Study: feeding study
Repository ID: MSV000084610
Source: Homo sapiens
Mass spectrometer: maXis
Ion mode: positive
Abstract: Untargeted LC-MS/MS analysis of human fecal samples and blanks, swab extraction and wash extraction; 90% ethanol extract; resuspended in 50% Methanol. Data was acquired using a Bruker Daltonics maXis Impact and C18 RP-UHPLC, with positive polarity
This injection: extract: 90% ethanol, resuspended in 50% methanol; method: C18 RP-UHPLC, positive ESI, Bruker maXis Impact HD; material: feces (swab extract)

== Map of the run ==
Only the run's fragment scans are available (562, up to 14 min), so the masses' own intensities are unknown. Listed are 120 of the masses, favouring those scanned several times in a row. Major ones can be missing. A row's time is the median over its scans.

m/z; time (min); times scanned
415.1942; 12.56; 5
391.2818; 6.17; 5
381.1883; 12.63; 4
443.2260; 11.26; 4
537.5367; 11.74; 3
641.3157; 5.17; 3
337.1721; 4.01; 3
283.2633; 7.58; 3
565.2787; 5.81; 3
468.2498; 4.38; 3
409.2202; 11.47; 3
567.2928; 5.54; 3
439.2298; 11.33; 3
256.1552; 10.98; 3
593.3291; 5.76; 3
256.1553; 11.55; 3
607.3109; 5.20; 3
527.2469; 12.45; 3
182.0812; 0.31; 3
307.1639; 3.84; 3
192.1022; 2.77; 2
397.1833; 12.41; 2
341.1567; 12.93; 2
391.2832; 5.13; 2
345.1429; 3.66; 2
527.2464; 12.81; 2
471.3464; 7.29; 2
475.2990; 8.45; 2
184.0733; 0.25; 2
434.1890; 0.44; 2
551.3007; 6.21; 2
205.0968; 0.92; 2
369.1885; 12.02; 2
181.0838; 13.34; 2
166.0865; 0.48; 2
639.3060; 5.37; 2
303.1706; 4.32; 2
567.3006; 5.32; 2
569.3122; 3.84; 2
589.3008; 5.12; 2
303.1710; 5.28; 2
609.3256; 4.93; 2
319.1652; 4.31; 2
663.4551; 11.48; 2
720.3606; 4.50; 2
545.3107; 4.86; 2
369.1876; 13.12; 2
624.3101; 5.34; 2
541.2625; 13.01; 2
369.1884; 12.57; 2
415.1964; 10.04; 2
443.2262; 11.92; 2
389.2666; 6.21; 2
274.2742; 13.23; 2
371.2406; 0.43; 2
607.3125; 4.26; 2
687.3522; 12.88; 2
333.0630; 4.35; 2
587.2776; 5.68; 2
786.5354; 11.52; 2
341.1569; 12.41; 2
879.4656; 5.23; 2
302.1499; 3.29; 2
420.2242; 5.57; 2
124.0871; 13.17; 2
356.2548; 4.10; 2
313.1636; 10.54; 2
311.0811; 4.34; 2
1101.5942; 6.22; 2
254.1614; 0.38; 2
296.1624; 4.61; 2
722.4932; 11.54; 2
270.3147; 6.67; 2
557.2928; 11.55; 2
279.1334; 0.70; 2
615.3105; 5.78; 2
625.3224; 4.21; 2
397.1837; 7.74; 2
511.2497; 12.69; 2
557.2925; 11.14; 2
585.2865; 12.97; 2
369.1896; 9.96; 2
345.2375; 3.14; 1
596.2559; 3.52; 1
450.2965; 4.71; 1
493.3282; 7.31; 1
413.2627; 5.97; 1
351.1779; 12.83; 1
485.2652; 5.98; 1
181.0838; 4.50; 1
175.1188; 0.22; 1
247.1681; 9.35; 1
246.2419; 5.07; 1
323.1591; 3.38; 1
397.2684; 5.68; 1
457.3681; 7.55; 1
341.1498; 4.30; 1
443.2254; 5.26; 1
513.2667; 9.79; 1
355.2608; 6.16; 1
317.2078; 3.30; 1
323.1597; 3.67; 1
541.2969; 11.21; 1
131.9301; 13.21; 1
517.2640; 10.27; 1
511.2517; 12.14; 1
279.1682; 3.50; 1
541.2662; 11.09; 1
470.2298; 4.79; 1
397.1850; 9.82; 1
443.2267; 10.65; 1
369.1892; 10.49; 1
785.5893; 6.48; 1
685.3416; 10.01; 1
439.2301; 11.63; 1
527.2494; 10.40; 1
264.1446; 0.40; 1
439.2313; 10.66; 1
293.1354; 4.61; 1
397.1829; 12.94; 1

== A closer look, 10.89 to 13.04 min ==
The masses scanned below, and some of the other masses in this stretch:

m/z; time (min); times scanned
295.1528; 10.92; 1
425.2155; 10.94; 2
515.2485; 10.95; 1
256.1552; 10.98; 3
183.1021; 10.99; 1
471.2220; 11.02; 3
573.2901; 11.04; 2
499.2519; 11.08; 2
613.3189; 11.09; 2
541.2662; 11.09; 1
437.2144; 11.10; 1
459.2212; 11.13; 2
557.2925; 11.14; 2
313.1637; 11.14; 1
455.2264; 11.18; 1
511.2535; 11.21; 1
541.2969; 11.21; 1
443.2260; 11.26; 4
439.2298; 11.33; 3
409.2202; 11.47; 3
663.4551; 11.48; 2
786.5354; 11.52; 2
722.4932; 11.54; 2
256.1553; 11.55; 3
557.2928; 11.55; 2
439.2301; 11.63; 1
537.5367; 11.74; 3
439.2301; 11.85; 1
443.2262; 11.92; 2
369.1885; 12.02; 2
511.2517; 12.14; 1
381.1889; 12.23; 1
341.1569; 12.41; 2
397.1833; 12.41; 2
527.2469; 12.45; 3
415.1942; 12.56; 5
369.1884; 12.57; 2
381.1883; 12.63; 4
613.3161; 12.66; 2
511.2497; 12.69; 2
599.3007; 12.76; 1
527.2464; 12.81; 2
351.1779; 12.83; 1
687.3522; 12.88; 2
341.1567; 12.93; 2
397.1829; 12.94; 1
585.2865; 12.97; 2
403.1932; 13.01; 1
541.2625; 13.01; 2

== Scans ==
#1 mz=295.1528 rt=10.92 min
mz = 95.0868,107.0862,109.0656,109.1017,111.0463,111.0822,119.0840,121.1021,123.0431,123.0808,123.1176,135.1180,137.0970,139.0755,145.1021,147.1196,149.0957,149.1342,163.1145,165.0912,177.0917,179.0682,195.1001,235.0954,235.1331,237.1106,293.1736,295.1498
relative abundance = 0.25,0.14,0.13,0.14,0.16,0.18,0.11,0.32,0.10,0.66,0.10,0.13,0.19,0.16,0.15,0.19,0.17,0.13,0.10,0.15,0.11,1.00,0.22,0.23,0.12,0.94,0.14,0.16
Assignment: Mass differences fit C6H10O4 to 149.0957. Candidate ion formulas, none certain: C16H23O5+, score 0.69. Top candidate: [M+H]+ of C16H22O5. Assuming C16H23O5+: fragments: 235.0954 C13H15O4+, 165.0912 C10H13O2+, 149.1342 C11H17+, 149.0957 C10H13O+, 145.1021 C11H13+, 139.0755 C8H11O2+, 137.0970 C9H13O+, 135.1180 C10H15+, 123.1176 C9H15+, 121.1021 C9H13+, 119.0840 C9H11+, 111.0822 C7H11O+, 109.1017 C8H13+, 109.0656 C7H9O+, 107.0862 C8H11+, 95.0868 C7H11+. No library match. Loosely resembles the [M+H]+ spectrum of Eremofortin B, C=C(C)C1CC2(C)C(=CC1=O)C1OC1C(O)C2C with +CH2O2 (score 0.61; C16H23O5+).

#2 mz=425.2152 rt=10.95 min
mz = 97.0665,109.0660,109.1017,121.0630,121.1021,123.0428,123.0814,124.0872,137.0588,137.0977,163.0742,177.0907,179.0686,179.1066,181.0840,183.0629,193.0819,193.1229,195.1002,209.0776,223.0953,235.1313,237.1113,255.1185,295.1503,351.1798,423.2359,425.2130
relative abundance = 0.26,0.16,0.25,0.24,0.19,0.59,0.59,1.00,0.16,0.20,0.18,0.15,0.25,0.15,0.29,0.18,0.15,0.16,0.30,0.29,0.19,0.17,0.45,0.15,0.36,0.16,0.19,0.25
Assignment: Fragments with one fitting formula: 137.0977 C9H13O+, 121.1021 C9H13+, 109.1017 C8H13+, 97.0665 C6H9O+. Candidate ion formulas, none certain: C22H33O8+, score 0.42; C20H34NaO8+, score 0.13. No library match.

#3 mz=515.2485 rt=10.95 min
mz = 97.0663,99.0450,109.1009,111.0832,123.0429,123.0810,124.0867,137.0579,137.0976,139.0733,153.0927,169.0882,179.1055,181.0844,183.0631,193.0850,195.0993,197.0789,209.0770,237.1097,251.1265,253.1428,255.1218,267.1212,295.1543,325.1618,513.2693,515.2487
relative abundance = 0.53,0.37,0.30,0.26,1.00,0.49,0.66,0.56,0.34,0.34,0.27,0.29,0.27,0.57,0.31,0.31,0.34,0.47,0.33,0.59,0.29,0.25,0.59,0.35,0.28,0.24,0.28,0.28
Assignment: Tentative composition C21H35N6O9+. The call may need more than this one scan.
Peak assignments:
- 97.0663 = C6H9O+
- 99.0450 = C5H7O2+
- 109.1009 = C8H13+
- 124.0867 = C6H10N3+
- 137.0976 = C9H13O+
- 153.0927 = C9H13O2+
- 515.2487 = precursor

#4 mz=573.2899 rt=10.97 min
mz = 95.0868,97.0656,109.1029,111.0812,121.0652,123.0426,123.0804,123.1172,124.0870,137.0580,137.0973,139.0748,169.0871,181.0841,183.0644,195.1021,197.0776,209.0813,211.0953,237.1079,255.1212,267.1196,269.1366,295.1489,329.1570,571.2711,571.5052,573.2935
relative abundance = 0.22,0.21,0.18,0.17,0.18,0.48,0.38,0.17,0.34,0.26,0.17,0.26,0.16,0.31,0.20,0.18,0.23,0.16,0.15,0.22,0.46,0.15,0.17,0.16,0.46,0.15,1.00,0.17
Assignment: Fragments with one fitting formula: 123.1172 C9H15+, 109.1029 C8H13+, 95.0868 C7H11+. No formula scored well. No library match.

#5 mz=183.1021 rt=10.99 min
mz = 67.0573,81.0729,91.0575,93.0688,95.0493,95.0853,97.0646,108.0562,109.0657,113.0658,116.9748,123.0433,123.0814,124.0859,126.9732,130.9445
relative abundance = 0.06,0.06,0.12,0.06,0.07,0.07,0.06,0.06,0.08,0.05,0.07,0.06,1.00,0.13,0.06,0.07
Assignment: Composition C10H15O3+; not identified further.
Peak assignments:
- 93.0688 = C7H9+ (loss of C3H6O3)
- 95.0493 = C6H7O+ (loss of C4H8O2)
- 95.0853 = C7H11+ (loss of C3H4O3)
- 97.0646 = C6H9O+ (loss of C4H6O2)
- 109.0657 = C7H9O+ (loss of C3H6O2)

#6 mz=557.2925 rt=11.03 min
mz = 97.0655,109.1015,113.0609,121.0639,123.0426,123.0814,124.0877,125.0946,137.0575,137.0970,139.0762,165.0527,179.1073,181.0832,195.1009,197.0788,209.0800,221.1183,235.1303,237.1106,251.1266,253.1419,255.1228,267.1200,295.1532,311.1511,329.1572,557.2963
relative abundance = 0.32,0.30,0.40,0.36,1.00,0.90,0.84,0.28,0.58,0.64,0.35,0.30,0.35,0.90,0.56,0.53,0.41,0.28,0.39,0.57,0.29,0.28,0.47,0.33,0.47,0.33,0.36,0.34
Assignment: Candidate ion formulas, none certain: C26H46NaO11+, score 0.13. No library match.

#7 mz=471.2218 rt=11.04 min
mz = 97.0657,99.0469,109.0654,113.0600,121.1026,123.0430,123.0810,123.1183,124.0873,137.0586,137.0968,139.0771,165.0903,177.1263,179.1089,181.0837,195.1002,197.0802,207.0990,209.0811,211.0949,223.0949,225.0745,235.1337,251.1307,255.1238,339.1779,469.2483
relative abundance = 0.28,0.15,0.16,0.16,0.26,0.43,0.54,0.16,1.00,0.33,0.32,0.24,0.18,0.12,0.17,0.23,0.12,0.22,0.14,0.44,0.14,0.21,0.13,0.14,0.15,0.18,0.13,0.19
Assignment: Mass differences fit C5H8O4 to 339.1779. Fragments with one fitting formula: 123.1183 C9H15+, 121.1026 C9H13+. Candidate ion formulas, none certain: C23H35O10+, score 0.39. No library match.

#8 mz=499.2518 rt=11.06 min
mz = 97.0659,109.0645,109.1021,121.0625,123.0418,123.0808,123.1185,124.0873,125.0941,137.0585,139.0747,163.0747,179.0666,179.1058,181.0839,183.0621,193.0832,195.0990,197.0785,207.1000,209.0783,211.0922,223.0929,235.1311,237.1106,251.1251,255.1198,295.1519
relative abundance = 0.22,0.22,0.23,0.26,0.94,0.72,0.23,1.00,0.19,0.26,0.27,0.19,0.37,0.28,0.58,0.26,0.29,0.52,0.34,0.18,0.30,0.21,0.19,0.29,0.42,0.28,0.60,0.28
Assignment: Tentative composition C23H40NaO10+.
Peak assignments:
- 97.0659 = C6H9O+
- 109.0645 = C7H9O+
- 109.1021 = C8H13+
- 123.1185 = C9H15+
- 211.0922 = C9H16NaO4+
- 223.0929 = C10H16NaO4+

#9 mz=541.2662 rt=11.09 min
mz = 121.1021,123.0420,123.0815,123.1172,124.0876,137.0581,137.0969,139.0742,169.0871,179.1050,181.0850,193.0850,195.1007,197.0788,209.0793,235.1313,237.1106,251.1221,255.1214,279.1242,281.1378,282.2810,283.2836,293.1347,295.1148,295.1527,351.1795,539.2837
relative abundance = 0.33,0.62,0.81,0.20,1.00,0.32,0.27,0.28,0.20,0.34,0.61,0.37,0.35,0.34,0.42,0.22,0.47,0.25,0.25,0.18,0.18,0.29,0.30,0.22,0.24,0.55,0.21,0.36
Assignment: Fragments with one fitting formula: 121.1021 C9H13+. No formula scored well. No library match.

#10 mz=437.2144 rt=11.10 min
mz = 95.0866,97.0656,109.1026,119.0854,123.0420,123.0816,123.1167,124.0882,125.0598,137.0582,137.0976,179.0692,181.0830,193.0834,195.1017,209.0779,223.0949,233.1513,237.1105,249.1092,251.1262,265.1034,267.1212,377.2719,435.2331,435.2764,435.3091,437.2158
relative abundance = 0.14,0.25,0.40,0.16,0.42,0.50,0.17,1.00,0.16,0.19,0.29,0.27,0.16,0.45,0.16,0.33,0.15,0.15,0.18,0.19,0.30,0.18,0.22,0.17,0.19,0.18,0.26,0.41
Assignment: Fragments with one fitting formula: 137.0976 C9H13O+, 109.1026 C8H13+, 95.0866 C7H11+. Candidate ion formulas, none certain: C21H34NaO8+, score 0.12. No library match.

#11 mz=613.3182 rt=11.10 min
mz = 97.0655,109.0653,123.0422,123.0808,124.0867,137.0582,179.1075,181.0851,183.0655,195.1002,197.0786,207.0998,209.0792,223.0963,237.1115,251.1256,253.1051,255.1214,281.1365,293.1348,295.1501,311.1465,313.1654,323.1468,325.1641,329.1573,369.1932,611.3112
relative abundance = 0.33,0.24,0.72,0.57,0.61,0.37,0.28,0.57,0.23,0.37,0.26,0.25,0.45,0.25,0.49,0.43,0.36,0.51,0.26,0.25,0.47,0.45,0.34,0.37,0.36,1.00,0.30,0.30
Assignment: Candidate ion formulas, none certain: C31H49O12+, score 0.16; C38H45O7+, score 0.12. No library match.

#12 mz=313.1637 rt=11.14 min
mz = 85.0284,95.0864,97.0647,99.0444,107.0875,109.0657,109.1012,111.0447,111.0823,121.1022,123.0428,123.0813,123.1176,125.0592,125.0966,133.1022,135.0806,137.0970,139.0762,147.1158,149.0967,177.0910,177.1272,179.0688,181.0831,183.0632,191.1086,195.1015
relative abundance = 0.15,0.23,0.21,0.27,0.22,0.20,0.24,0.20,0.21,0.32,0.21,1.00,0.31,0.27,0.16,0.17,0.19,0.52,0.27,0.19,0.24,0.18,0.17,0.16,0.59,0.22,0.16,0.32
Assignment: Mass differences fit C6H12O6 to 133.1022. Fragments with one fitting formula: 123.1176 C9H15+, 121.1022 C9H13+, 111.0823 C7H11O+, 95.0864 C7H11+. No formula scored well. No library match.

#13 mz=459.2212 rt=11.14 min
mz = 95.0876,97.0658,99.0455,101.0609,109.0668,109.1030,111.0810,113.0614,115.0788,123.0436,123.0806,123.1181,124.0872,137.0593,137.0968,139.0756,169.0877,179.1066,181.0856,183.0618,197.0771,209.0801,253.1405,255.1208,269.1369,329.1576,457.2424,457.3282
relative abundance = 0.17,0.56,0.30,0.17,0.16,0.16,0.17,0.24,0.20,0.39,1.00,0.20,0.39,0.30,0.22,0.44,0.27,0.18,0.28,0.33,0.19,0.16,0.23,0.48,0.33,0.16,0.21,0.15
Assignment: Fragments with one fitting formula: 123.1181 C9H15+, 113.0614 C6H9O2+. No formula scored well. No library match.

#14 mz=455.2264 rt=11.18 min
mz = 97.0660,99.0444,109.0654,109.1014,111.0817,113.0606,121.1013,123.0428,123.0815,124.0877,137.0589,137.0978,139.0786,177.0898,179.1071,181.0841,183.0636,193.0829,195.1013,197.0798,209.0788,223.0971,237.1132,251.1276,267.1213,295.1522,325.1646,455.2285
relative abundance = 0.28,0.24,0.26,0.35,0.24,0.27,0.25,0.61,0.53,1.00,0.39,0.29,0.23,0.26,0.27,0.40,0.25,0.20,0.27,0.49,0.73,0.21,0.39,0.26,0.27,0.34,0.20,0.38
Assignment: Fragments with one fitting formula: 137.0978 C9H13O+. Candidate ion formulas, none certain: C23H35O9+, score 0.30. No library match.

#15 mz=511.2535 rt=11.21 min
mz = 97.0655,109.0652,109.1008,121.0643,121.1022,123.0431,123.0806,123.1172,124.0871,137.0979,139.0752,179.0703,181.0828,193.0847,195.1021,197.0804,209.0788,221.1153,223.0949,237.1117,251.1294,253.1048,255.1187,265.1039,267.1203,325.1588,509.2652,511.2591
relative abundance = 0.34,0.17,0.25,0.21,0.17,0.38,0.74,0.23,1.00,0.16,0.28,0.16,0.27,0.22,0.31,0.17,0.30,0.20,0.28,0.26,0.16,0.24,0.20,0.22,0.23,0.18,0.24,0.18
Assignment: Fragments with one fitting formula: 121.1022 C9H13+. Candidate ion formulas, none certain: C26H39O10+, score 0.28. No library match.

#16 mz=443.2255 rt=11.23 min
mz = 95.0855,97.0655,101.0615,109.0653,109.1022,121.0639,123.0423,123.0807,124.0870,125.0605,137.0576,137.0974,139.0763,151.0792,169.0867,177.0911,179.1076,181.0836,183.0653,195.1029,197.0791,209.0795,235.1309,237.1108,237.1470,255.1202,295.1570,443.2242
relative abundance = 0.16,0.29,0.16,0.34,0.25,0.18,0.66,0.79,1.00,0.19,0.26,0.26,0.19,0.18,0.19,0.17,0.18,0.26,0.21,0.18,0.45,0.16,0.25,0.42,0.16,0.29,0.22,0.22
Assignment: Fragments with one fitting formula: 109.1022 C8H13+, 101.0615 C5H9O2+. Candidate ion formulas, none certain: C22H35O9+, score 0.48. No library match.

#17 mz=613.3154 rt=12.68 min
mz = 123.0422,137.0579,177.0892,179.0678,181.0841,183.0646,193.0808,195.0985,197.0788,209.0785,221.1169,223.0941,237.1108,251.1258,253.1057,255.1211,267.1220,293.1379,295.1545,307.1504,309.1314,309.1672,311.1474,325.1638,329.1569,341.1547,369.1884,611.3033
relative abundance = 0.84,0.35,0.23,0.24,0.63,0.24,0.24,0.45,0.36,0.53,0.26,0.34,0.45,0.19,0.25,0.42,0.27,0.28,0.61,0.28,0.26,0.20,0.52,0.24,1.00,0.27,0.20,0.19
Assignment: Candidate ion formulas, none certain: C38H45O7+, score 0.27. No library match.

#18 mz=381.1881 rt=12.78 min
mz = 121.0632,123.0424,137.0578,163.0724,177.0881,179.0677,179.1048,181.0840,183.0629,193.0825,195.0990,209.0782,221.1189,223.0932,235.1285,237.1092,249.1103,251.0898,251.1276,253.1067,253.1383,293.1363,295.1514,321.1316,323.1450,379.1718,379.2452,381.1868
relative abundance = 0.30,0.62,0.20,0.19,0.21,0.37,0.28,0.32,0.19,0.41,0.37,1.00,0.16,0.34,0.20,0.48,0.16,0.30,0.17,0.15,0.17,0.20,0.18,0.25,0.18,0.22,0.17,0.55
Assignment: C18H30NaO7+; most likely C18H30O7 as [M+Na]+. No structure assigned.
Peak assignments:
- 163.0724 = C8H12NaO2+
- 221.1189 = C13H17O3+
- 223.0932 = C10H16NaO4+ (loss of C8H14O3)
- 249.1103 = C12H18NaO4+ (loss of C6H12O3)
- 251.0898 = C11H16NaO5+ (loss of C7H14O2)
- 253.1383 = C12H22NaO4+ (loss of C6H8O3)
- 321.1316 = C15H22NaO6+ (loss of C3H8O)
- 381.1868 = precursor

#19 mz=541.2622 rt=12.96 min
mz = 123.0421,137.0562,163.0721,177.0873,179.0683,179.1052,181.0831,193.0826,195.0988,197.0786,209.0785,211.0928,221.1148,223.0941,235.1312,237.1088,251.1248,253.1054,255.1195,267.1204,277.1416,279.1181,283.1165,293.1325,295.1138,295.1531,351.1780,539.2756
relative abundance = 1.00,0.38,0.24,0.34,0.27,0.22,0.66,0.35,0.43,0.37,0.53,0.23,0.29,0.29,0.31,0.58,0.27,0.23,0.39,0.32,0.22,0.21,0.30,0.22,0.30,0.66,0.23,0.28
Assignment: Candidate ion formulas, none certain: C25H42NaO11+, score 0.09. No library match.

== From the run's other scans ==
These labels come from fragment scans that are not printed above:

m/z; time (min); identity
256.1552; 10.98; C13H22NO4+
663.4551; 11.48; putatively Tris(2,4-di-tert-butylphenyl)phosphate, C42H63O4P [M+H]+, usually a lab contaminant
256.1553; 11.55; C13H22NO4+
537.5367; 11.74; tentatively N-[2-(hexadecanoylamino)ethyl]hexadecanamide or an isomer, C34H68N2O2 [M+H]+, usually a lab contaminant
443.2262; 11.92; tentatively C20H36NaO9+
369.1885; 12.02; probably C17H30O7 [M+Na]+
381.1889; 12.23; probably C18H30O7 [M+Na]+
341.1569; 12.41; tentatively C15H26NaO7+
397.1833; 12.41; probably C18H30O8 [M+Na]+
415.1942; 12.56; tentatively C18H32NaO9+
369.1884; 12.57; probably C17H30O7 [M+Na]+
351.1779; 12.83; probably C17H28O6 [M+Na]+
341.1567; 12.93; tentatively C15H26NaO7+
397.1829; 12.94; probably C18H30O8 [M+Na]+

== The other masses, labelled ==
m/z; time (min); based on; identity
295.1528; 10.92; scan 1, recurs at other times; no label (perhaps background, or a peak's tail)
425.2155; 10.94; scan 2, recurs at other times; no label (perhaps background, or a peak's tail)
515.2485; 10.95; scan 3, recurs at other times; tentatively C21H35N6O9+ (perhaps background, or a peak's tail)
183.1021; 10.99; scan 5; C10H15O3+
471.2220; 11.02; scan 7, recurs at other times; no label (perhaps background, or a peak's tail)
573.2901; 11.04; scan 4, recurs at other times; no label (perhaps background, or a peak's tail)
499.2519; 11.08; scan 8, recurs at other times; tentatively C23H40NaO10+ (perhaps background, or a peak's tail)
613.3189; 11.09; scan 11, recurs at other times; no label (perhaps background, or a peak's tail)
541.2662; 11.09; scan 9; no label
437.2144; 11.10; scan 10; no label
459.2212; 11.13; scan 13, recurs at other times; no label (perhaps background, or a peak's tail)
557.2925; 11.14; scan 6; no label
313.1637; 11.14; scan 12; no label
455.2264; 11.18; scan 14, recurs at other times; no label (perhaps background, or a peak's tail)
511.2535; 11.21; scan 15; no label
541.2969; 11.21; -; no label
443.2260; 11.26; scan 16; no label
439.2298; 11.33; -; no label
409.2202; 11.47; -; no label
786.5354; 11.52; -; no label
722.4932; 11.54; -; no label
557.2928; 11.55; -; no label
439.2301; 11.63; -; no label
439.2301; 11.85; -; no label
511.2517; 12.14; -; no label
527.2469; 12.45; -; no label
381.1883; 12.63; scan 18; probably C18H30O7 [M+Na]+
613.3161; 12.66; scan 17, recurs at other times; no label (perhaps background, or a peak's tail)
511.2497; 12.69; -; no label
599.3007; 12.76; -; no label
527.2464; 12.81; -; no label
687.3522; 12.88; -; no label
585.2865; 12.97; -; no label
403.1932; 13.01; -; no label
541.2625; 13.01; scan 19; no label